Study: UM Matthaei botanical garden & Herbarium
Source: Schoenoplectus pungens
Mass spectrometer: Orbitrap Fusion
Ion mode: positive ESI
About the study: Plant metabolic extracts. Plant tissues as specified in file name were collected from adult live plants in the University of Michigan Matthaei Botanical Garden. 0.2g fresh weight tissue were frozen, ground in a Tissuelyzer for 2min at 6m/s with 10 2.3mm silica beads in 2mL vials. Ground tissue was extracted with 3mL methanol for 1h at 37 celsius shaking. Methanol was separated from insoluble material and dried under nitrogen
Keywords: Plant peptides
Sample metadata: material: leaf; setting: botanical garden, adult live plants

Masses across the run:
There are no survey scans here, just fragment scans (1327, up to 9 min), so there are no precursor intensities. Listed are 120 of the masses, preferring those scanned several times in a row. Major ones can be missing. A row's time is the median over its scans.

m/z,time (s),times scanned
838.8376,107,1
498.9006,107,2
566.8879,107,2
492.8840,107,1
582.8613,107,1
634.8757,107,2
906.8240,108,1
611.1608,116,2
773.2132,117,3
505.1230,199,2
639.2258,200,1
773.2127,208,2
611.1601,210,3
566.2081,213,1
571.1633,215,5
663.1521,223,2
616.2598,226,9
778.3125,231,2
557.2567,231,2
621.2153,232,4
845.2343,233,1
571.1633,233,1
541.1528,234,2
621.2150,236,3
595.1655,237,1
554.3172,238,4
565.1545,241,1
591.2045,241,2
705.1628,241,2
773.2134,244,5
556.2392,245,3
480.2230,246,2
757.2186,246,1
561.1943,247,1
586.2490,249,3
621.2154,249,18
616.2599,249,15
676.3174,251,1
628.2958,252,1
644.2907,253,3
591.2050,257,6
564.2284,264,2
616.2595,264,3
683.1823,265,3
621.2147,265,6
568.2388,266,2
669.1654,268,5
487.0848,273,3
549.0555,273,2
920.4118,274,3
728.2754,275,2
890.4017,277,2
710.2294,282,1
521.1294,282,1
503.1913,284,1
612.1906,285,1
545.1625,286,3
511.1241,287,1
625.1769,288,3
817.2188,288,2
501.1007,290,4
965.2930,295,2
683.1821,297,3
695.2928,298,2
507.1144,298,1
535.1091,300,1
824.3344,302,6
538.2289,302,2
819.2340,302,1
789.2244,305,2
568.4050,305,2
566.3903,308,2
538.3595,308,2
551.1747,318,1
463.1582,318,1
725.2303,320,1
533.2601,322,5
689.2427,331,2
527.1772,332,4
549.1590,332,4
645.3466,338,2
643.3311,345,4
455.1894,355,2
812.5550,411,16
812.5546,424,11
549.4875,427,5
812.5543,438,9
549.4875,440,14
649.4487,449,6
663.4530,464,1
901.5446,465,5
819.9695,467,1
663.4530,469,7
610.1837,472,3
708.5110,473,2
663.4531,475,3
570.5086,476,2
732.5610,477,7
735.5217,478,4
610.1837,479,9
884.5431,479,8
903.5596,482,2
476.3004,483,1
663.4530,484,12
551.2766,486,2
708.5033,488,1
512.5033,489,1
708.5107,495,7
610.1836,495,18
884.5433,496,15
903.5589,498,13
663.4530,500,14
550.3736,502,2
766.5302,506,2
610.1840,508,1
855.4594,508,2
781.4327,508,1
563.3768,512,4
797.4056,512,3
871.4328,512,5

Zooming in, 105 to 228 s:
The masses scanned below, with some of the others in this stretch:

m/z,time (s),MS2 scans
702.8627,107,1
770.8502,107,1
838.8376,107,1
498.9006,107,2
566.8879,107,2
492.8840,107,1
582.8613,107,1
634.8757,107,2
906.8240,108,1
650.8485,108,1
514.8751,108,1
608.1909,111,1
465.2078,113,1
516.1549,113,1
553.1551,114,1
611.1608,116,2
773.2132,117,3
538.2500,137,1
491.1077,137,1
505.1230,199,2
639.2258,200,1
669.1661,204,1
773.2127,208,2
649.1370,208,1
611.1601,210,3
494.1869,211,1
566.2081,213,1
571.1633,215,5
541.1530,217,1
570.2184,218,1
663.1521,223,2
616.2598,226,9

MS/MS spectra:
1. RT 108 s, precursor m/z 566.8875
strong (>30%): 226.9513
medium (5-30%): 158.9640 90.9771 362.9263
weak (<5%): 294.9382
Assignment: Likely salt cluster ion. Estimated probability 0.80.

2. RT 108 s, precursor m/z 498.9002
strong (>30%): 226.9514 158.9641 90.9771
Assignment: Likely salt cluster ion. Estimated probability 0.96.

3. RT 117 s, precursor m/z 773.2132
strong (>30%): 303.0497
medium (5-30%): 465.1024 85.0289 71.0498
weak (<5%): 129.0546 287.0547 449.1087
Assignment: C33H41O21+; most likely C33H40O21 as [M+H]+. No structure assigned. Estimated probability 1.00. Class: Flavonoids.
Chance of each structure for C33H40O21 [M+H]+: CC1OC(OC2C(Oc3c(-c4ccc(O)c(O)c4)oc4cc(OC5OC(CO)C(O)C(O)C5O)cc(O)c4c3=O)OC(CO)C(O)C2O)C(O)C(O)C1O (0.08); CC1OC(OCC2OC(Oc3c(-c4ccc(O)cc4)oc4cc(O)c(OC5OC(CO)C(O)C(O)C5O)c(O)c4c3=O)C(O)C(O)C2O)C(O)C(O)C1O (0.04); CC1OC(OCC2OC(Oc3cc(O)c4c(=O)c(OC5OC(CO)C(O)C(O)C5O)c(-c5ccc(O)c(O)c5)oc4c3)C(O)C(O)C2O)C(O)C(O)C1O (0.03); not listed (0.85)
Peaks: 71.0498 C4H7O+; 85.0289 C4H5O2+; 129.0546 C6H9O3+; 303.0497 C15H11O7+; 465.1024 C21H21O12+

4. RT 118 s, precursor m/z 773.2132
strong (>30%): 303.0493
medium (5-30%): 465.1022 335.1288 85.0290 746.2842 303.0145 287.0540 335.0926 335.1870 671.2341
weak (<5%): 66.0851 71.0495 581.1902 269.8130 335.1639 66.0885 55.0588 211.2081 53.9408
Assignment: C33H41O21+; most likely C33H40O21 as [M+H]+. No structure assigned. Estimated probability 0.95. Class: Flavonoids.
Chance of each structure for C33H40O21 [M+H]+: CC1OC(OC2C(Oc3c(-c4ccc(O)c(O)c4)oc4cc(OC5OC(CO)C(O)C(O)C5O)cc(O)c4c3=O)OC(CO)C(O)C2O)C(O)C(O)C1O (0.08); CC1OC(OCC2OC(Oc3c(-c4ccc(O)cc4)oc4cc(O)c(OC5OC(CO)C(O)C(O)C5O)c(O)c4c3=O)C(O)C(O)C2O)C(O)C(O)C1O (0.04); CC1OC(OCC2OC(Oc3cc(O)c4c(=O)c(OC5OC(CO)C(O)C(O)C5O)c(-c5ccc(O)c(O)c5)oc4c3)C(O)C(O)C2O)C(O)C(O)C1O (0.03); not listed (0.85)
Peaks: 71.0495 C4H7O+; 85.0290 C4H5O2+; 287.0540 C15H11O6+; 303.0493 C15H11O7+; 335.0926 C20H15O5+; 335.1288 C21H19O4+; 335.1639 C22H23O3+; 335.1870 C19H27O5+; 465.1022 C21H21O12+

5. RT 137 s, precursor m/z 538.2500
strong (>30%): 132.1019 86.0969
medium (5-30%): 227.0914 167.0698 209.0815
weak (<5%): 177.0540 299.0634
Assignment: Ion formula probably C23H40NO13+. Estimated probability 0.77.
Peaks: 86.0969 C5H12N+; 132.1019 C6H14NO2+; 167.0698 C9H11O3+; 209.0815 C11H13O4+; 227.0914 C11H15O5+

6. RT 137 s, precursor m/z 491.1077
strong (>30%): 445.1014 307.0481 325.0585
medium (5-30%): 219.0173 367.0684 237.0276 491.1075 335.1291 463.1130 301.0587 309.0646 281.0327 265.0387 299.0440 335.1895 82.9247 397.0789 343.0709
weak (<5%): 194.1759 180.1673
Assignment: Losses from the precursor: CO to 463.1130, CH2O2 to 445.1014. Tentative formulas, best first: C17H23N4O11S+, score 0.48.

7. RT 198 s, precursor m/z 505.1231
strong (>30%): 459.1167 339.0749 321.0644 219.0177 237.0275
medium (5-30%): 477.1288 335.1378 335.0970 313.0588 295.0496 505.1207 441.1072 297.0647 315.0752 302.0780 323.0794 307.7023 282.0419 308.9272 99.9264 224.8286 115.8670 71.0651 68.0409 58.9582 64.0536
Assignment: Losses from the precursor: CO to 477.1288, CH2O2 to 459.1167, CH2O2 + H2O to 441.1072. Tentative formulas, best first: C18H25N4O11S+, score 0.11.

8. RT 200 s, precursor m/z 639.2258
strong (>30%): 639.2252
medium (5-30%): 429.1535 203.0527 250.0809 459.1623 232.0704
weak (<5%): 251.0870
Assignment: C28H40NaO15+; most likely C28H40O15 as [M+Na]+. No structure assigned. Estimated probability 0.99.
Chance of each structure for C28H40O15 [M+Na]+: COc1cc(C(OC2OC(CO)C(O)C(O)C2O)C(CO)Oc2c(OC)cc(CC(O)CO)cc2OC)cc(OC)c1O (in silico) (0.14); COc1cc(C(OC2OC(CO)C(O)C(O)C2O)C(CO)Oc2c(OC)cc(C(O)CCO)cc2OC)cc(OC)c1O (in silico) (0.03); COc1cc(C(O)C(COC2OC(CO)C(O)C(O)C2O)Oc2c(OC)cc(CC(O)CO)cc2OC)cc(OC)c1O (in silico) (0.03); not listed (0.80)
Peaks: 203.0527 C6H12NaO6+; 232.0704 C11H13NaO4+•; 250.0809 C11H15NaO5+•; 429.1535 C21H26NaO8+; 459.1623 C22H28NaO9+ (loss of C6H12O6); 639.2252 C28H40NaO15+ precursor

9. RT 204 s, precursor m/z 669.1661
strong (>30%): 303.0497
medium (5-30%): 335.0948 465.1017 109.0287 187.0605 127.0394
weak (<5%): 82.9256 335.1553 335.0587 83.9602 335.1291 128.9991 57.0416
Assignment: C29H33O18+; most likely C29H32O18 as [M+H]+. No structure assigned. Estimated probability 0.95. Class: Flavonoids.
Peaks: 109.0287 C6H5O2+; 127.0394 C6H7O3+; 187.0605 C8H11O5+; 303.0497 C15H11O7+; 465.1017 C21H21O12+

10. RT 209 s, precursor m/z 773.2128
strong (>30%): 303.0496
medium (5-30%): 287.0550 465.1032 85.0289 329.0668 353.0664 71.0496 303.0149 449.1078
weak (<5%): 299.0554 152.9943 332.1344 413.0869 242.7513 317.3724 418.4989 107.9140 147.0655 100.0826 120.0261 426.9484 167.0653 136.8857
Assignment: [M+H]+ of C33H40O21; a weak lead is Quercetin 3-galactoside-7-neohesperidoside, CC1OC(OC2C(Oc3cc(O)c4c(=O)c(OC5OC(CO)C(O)C(O)C5O)c(-c5ccc(O)c(O)c5)oc4c3)OC(CO)C(O)C2O)C(O)C(O)C1O or something close to it. Estimated probability 0.52. Class: Flavonoids.
Peaks: 71.0496 C4H7O+; 85.0289 C4H5O2+; 287.0550 C15H11O6+; 299.0554 C16H11O6+; 303.0496 C15H11O7+; 329.0668 C17H13O7+; 353.0664 C19H13O7+; 449.1078 C21H21O11+; 465.1032 C21H21O12+

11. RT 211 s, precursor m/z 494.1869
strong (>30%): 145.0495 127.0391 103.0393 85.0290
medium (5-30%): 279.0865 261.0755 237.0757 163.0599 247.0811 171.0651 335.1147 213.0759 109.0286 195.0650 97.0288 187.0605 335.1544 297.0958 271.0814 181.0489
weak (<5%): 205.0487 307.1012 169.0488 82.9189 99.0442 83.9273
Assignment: C20H32NO13+; most likely C20H28O13 as [M+NH4]+. No structure assigned. Estimated probability 0.99. Class: Saccharolipids.
Peaks: 85.0290 C4H5O2+; 97.0288 C5H5O2+; 103.0393 C4H7O3+; 109.0286 C6H5O2+; 127.0391 C6H7O3+; 145.0495 C6H9O4+; 163.0599 C6H11O5+; 169.0488 C8H9O4+; 171.0651 C8H11O4+; 181.0489 C9H9O4+; 187.0605 C8H11O5+; 195.0650 C10H11O4+; 205.0487 C11H9O4+; 213.0759 C10H13O5+; 237.0757 C12H13O5+; 247.0811 C10H15O7+; 261.0755 C14H13O5+; 271.0814 C12H15O7+; 297.0958 C14H17O7+ (loss of C6H15NO6); 307.1012 C12H19O9+ (loss of C8H13NO4)

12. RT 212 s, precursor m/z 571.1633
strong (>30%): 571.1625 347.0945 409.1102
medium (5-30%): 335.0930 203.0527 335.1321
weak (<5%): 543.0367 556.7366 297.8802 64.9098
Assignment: C23H32NaO15+; most likely C23H32O15 as [M+Na]+. No structure assigned. Estimated probability 0.74.
Peaks: 203.0527 C6H12NaO6+; 335.0930 C20H15O5+; 335.1321 C12H24NaO9+; 347.0945 C12H20NaO10+; 409.1102 C17H22NaO10+ (loss of C6H10O5); 571.1625 C23H32NaO15+ precursor

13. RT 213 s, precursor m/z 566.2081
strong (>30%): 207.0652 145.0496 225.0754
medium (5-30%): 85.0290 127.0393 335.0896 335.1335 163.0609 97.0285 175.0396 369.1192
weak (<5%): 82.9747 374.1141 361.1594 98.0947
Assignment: Elutes with scan 12, and the two masses fit one molecule, C23H32O15, as [M+Na]+ there and [M+NH4]+ here. The ion is then C23H36NO15+.
Chance of each structure for C23H32O15 [M+NH4]+: COc1cc(C=CC(=O)O)cc(OC)c1OC1OC(COC2OC(CO)C(O)C(O)C2O)C(O)C(O)C1O (in silico) (0.15); COc1cc(C=CC(=O)O)cc(OC)c1OC1OC(CO)C(O)C(O)C1OC1OC(CO)C(O)C(O)C1O (in silico) (0.03); not listed (0.82)
Peaks: 85.0290 C4H5O2+; 97.0285 C5H5O2+; 127.0393 C6H7O3+; 145.0496 C6H9O4+; 163.0609 C6H11O5+; 175.0396 C10H7O3+; 207.0652 C11H11O4+; 225.0754 C11H13O5+; 335.1335 C14H23O9+; 369.1192 C17H21O9+ (loss of C6H15NO6)

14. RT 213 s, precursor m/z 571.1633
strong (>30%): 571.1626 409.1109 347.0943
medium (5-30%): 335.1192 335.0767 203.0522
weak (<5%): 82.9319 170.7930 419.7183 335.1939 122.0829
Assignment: C23H32NaO15+; most likely C23H32O15 as [M+Na]+. No structure assigned. Estimated probability 0.73.
Peaks: 203.0522 C6H12NaO6+; 335.0767 C16H15O8+; 335.1192 C10H23O12+; 347.0943 C12H20NaO10+; 409.1109 C17H22NaO10+ (loss of C6H10O5); 571.1626 C23H32NaO15+ precursor

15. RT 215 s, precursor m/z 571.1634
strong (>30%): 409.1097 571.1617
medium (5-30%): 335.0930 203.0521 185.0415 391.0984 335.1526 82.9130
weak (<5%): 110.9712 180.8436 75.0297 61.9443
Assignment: [M+Na]+ of C23H32O15; probably Sibiricose A6, COc1cc(C=CC(=O)OC2C(O)C(CO)OC2(CO)OC2OC(CO)C(O)C(O)C2O)cc(OC)c1O or a near isomer. Estimated probability 0.77.
Peaks: 185.0415 C6H10NaO5+; 203.0521 C6H12NaO6+; 335.0930 C20H15O5+; 391.0984 C17H20NaO9+ (loss of C6H12O6); 409.1097 C17H22NaO10+ (loss of C6H10O5); 571.1617 C23H32NaO15+ precursor

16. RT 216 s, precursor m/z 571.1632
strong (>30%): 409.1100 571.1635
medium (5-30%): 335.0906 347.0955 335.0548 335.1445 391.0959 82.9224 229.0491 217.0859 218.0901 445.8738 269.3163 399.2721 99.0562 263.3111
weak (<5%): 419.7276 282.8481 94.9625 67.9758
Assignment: Ion formula probably C23H32NaO15+. Estimated probability 0.69.
Chance of each structure for C23H32O15 [M+Na]+: Sibiricose A1, COc1cc(C=CC(=O)OCC2OC(OC3(CO)OC(CO)C(O)C3O)C(O)C(O)C2O)cc(OC)c1O (0.12); COc1cc(C=CC(=O)OC2C(O)C(CO)OC2(CO)OC2OC(CO)C(O)C(O)C2O)cc(O)c1OC (in silico) (0.03); not listed (0.85)
Peaks: 217.0859 C13H13O3+; 229.0491 C13H9O4+; 335.0906 C20H15O5+; 347.0955 C12H20NaO10+; 409.1100 C17H22NaO10+ (loss of C6H10O5); 571.1635 C23H32NaO15+ precursor

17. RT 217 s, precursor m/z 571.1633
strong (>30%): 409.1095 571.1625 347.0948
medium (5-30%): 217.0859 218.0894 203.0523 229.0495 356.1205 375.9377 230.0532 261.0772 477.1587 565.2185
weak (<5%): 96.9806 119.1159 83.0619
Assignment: C23H32NaO15+; most likely C23H32O15 as [M+Na]+. No structure assigned. Estimated probability 0.71.
Peaks: 203.0523 C6H12NaO6+; 217.0859 C13H13O3+; 229.0495 C13H9O4+; 261.0772 C14H13O5+; 347.0948 C12H20NaO10+; 409.1095 C17H22NaO10+ (loss of C6H10O5); 571.1625 C23H32NaO15+ precursor

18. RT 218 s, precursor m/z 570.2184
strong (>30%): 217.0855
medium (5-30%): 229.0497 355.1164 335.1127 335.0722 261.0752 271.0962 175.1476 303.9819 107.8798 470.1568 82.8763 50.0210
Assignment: C26H36NO13+; most likely C26H32O13 as [M+NH4]+. No structure assigned. Estimated probability 0.83.
Peaks: 175.1476 C13H19+; 217.0855 C13H13O3+; 229.0497 C13H9O4+; 261.0752 C14H13O5+; 271.0962 C16H15O4+; 335.1127 C17H19O7+

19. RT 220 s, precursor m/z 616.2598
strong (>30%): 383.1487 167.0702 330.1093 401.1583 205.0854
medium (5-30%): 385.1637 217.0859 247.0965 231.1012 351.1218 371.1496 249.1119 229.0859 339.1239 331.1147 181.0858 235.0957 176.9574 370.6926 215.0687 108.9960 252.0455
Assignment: C28H42NO14+; most likely C28H38O14 as [M+NH4]+. No structure assigned. Estimated probability 0.98. Class: Lignan glycosides.
Peaks: 167.0702 C9H11O3+; 181.0858 C10H13O3+; 205.0854 C12H13O3+; 217.0859 C13H13O3+; 229.0859 C14H13O3+; 231.1012 C14H15O3+; 235.0957 C13H15O4+; 247.0965 C14H15O4+; 249.1119 C14H17O4+; 330.1093 C18H18O6+•

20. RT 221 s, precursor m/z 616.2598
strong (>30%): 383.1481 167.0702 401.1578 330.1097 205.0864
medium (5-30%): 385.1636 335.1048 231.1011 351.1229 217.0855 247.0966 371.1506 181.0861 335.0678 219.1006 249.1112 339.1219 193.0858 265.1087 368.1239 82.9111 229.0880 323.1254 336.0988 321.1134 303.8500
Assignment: C28H42NO14+; most likely C28H38O14 as [M+NH4]+. No structure assigned. Estimated probability 0.98. Class: Lignan glycosides.
Peaks: 167.0702 C9H11O3+; 181.0861 C10H13O3+; 193.0858 C11H13O3+; 205.0864 C12H13O3+; 217.0855 C13H13O3+; 231.1011 C14H15O3+; 247.0966 C14H15O4+; 249.1112 C14H17O4+; 265.1087 C14H17O5+; 321.1134 C20H17O4+; 330.1097 C18H18O6+•

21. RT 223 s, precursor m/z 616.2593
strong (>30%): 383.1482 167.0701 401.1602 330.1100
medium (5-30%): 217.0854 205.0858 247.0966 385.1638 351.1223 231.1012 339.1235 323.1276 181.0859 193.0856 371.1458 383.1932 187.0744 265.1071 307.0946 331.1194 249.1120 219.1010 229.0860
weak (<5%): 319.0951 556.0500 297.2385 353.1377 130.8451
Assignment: C28H42NO14+; most likely C28H38O14 as [M+NH4]+. No structure assigned. Estimated probability 0.99. Class: Lignan glycosides.
Peaks: 167.0701 C9H11O3+; 181.0859 C10H13O3+; 193.0856 C11H13O3+; 205.0858 C12H13O3+; 217.0854 C13H13O3+; 219.1010 C13H15O3+; 229.0860 C14H13O3+; 231.1012 C14H15O3+; 247.0966 C14H15O4+; 249.1120 C14H17O4+; 265.1071 C14H17O5+; 319.0951 C20H15O4+; 323.1276 C20H19O4+; 330.1100 C18H18O6+•; 331.1194 C18H19O6+; 383.1932 C16H31O10+

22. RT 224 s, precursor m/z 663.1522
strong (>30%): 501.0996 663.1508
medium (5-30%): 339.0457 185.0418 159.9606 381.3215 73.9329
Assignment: C28H32NaO17+; most likely C28H32O17 as [M+Na]+. No structure assigned. Estimated probability 0.98. Class: Flavonoids.
Chance of each structure for C28H32O17 [M+Na]+: Isorhamnetin-3,7-di-O-glucoside, COc1cc(-c2oc3cc(OC4OC(CO)C(O)C(O)C4O)cc(O)c3c(=O)c2OC2OC(CO)C(O)C(O)C2O)ccc1O (0.18); COc1cc(-c2oc3cc(O)cc(O)c3c(=O)c2OC2OC(CO)C(O)C(O)C2O)ccc1OC1OC(CO)C(O)C(O)C1O (0.10); not listed (0.72)
Peaks: 185.0418 C6H10NaO5+; 501.0996 C22H22NaO12+ (loss of C6H10O5); 663.1508 C28H32NaO17+ precursor

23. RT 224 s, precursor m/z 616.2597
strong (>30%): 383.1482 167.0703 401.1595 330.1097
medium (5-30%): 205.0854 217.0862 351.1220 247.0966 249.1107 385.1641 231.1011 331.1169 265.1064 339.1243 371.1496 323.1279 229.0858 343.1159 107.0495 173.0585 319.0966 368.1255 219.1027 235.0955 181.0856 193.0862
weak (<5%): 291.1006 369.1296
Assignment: C28H42NO14+; most likely C28H38O14 as [M+NH4]+. No structure assigned. Estimated probability 0.99. Class: Lignan glycosides.
Peaks: 107.0495 C7H7O+; 167.0703 C9H11O3+; 181.0856 C10H13O3+; 193.0862 C11H13O3+; 205.0854 C12H13O3+; 217.0862 C13H13O3+; 219.1027 C13H15O3+; 229.0858 C14H13O3+; 231.1011 C14H15O3+; 235.0955 C13H15O4+; 247.0966 C14H15O4+; 265.1064 C14H17O5+; 291.1006 C19H15O3+; 319.0966 C20H15O4+; 323.1279 C20H19O4+; 330.1097 C18H18O6+•; 331.1169 C18H19O6+

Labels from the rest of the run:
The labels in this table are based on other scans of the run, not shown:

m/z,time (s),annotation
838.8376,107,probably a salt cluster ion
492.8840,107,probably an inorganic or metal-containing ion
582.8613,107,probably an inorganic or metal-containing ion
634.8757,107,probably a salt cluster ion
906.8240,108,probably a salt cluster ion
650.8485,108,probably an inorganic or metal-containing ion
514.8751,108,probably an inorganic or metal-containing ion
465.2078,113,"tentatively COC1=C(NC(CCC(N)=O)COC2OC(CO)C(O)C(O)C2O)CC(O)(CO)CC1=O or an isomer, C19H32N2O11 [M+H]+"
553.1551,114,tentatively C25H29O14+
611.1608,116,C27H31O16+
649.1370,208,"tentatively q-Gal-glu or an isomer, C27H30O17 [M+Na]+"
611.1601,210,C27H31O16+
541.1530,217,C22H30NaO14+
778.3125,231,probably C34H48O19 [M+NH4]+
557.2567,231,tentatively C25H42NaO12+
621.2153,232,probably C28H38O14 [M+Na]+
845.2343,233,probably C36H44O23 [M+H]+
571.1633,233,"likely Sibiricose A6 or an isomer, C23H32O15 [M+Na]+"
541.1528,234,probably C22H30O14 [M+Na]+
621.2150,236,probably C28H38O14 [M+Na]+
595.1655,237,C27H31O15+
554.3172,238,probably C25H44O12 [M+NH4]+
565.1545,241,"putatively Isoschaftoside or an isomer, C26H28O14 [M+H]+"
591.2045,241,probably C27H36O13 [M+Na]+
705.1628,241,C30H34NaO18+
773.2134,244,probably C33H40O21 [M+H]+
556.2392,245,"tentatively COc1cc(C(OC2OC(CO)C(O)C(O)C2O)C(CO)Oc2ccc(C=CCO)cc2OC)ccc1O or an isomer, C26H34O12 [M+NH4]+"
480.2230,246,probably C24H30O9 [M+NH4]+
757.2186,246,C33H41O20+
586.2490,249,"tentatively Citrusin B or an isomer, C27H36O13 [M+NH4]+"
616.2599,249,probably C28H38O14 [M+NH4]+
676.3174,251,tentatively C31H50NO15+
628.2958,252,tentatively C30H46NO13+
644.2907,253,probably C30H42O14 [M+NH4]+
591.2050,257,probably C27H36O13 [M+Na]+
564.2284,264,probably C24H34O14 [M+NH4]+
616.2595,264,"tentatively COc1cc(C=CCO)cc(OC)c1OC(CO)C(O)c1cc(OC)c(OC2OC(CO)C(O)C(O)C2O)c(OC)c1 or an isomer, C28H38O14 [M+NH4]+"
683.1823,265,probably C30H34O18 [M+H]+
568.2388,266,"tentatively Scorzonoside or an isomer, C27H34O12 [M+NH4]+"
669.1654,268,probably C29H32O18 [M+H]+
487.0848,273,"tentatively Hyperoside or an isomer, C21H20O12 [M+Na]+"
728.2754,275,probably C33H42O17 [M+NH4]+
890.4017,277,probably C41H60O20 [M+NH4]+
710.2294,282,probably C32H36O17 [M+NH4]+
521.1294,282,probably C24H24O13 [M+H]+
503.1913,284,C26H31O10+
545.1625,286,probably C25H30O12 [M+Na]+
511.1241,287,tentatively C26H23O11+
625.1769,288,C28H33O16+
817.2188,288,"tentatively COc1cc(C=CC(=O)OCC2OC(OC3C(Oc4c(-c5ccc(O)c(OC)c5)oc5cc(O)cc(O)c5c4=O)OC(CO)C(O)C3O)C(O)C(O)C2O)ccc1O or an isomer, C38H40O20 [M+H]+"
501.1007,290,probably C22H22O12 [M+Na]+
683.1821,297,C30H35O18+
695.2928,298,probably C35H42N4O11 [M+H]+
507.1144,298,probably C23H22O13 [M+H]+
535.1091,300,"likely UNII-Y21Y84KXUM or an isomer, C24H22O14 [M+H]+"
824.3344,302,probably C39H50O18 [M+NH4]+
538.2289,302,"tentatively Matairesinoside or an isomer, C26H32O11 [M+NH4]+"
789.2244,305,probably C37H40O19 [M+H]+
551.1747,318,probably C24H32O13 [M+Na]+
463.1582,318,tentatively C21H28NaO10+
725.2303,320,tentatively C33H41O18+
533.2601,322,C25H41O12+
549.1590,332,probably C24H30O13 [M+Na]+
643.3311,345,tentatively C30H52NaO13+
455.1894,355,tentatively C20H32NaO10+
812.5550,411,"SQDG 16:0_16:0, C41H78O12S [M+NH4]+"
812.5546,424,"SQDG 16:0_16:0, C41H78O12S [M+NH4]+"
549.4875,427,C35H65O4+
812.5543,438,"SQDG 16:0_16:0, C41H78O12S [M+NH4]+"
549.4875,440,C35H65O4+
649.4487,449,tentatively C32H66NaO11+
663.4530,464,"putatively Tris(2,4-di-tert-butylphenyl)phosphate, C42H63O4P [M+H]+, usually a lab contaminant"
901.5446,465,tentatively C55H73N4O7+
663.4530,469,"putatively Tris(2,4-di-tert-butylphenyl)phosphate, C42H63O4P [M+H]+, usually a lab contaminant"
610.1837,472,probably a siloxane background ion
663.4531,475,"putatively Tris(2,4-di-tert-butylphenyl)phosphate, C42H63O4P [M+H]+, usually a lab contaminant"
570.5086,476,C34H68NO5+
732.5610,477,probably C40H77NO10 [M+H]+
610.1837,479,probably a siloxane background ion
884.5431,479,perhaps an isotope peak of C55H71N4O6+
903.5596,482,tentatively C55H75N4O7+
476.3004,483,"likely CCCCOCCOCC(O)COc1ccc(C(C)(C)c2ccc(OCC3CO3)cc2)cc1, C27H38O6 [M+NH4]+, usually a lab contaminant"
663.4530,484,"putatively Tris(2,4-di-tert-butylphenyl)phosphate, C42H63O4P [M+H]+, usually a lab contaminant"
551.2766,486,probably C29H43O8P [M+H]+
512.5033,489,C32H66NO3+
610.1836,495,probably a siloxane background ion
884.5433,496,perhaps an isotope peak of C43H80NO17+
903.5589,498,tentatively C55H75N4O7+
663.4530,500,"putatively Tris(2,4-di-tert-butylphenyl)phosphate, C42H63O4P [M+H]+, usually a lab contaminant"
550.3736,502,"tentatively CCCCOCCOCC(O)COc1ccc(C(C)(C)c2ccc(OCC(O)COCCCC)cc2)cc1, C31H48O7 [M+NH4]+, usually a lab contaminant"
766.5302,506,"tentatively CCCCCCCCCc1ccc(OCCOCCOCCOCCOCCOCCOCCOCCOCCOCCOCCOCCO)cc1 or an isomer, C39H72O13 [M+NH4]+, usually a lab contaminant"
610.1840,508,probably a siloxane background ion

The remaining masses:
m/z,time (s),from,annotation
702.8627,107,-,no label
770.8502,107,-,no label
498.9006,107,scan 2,probably a salt cluster ion
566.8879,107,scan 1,probably a salt cluster ion
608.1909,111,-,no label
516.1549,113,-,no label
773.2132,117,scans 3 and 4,probably C33H40O21 [M+H]+
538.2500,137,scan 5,tentatively C23H40NO13+
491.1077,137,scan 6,no label
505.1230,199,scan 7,no label
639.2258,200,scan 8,probably C28H40O15 [M+Na]+
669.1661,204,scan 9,probably C29H32O18 [M+H]+
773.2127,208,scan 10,"tentatively Quercetin 3-galactoside-7-neohesperidoside or an isomer, C33H40O21 [M+H]+"
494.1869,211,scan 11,probably C20H28O13 [M+NH4]+
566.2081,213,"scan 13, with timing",probably [M+NH4]+ of the molecule that gives 571.1633 (likely Sibiricose A6 or an isomer)
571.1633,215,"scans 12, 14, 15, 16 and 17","likely Sibiricose A6 or an isomer, C23H32O15 [M+Na]+"
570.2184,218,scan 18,probably C26H32O13 [M+NH4]+
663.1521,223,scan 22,probably C28H32O17 [M+Na]+
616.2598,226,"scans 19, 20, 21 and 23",probably C28H38O14 [M+NH4]+
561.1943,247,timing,probably [M+Na]+ of the molecule that gives 556.2392 (C26H34O12)
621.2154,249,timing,probably [M+Na]+ of the molecule that gives 616.2599 (C28H38O14)
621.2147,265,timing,probably [M+Na]+ of the molecule that gives 616.2595 (C28H38O14)
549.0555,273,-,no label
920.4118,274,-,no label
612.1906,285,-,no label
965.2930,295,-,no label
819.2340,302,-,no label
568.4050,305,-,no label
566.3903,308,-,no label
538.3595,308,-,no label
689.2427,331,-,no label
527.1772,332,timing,probably [M+H]+ of the molecule that gives 549.1590 (C24H30O13)
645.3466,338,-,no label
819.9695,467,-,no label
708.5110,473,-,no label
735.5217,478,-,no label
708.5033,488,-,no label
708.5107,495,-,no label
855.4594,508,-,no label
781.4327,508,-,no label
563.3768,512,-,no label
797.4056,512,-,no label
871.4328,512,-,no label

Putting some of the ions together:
- At 215 s, 2 masses probably come from one molecule, likely Sibiricose A6 or an isomer (C23H32O15): 571.1633 [M+Na]+ and 566.2081 [M+NH4]+.
- At 245 s, 2 masses probably come from one molecule, tentatively COc1cc(C(OC2OC(CO)C(O)C(O)C2O)C(CO)Oc2ccc(C=CCO)cc2OC)ccc1O or an isomer (C26H34O12): 556.2392 [M+NH4]+ and 561.1943 [M+Na]+.
- At 249 s, 2 masses probably come from one molecule, C28H38O14: 616.2599 [M+NH4]+ and 621.2154 [M+Na]+.
- At 264 s, 2 masses probably come from one molecule, tentatively COc1cc(C=CCO)cc(OC)c1OC(CO)C(O)c1cc(OC)c(OC2OC(CO)C(O)C(O)C2O)c(OC)c1 or an isomer (C28H38O14): 616.2595 [M+NH4]+ and 621.2147 [M+Na]+.
- At 332 s, 2 masses probably come from one molecule, C24H30O13: 549.1590 [M+Na]+ and 527.1772 [M+H]+.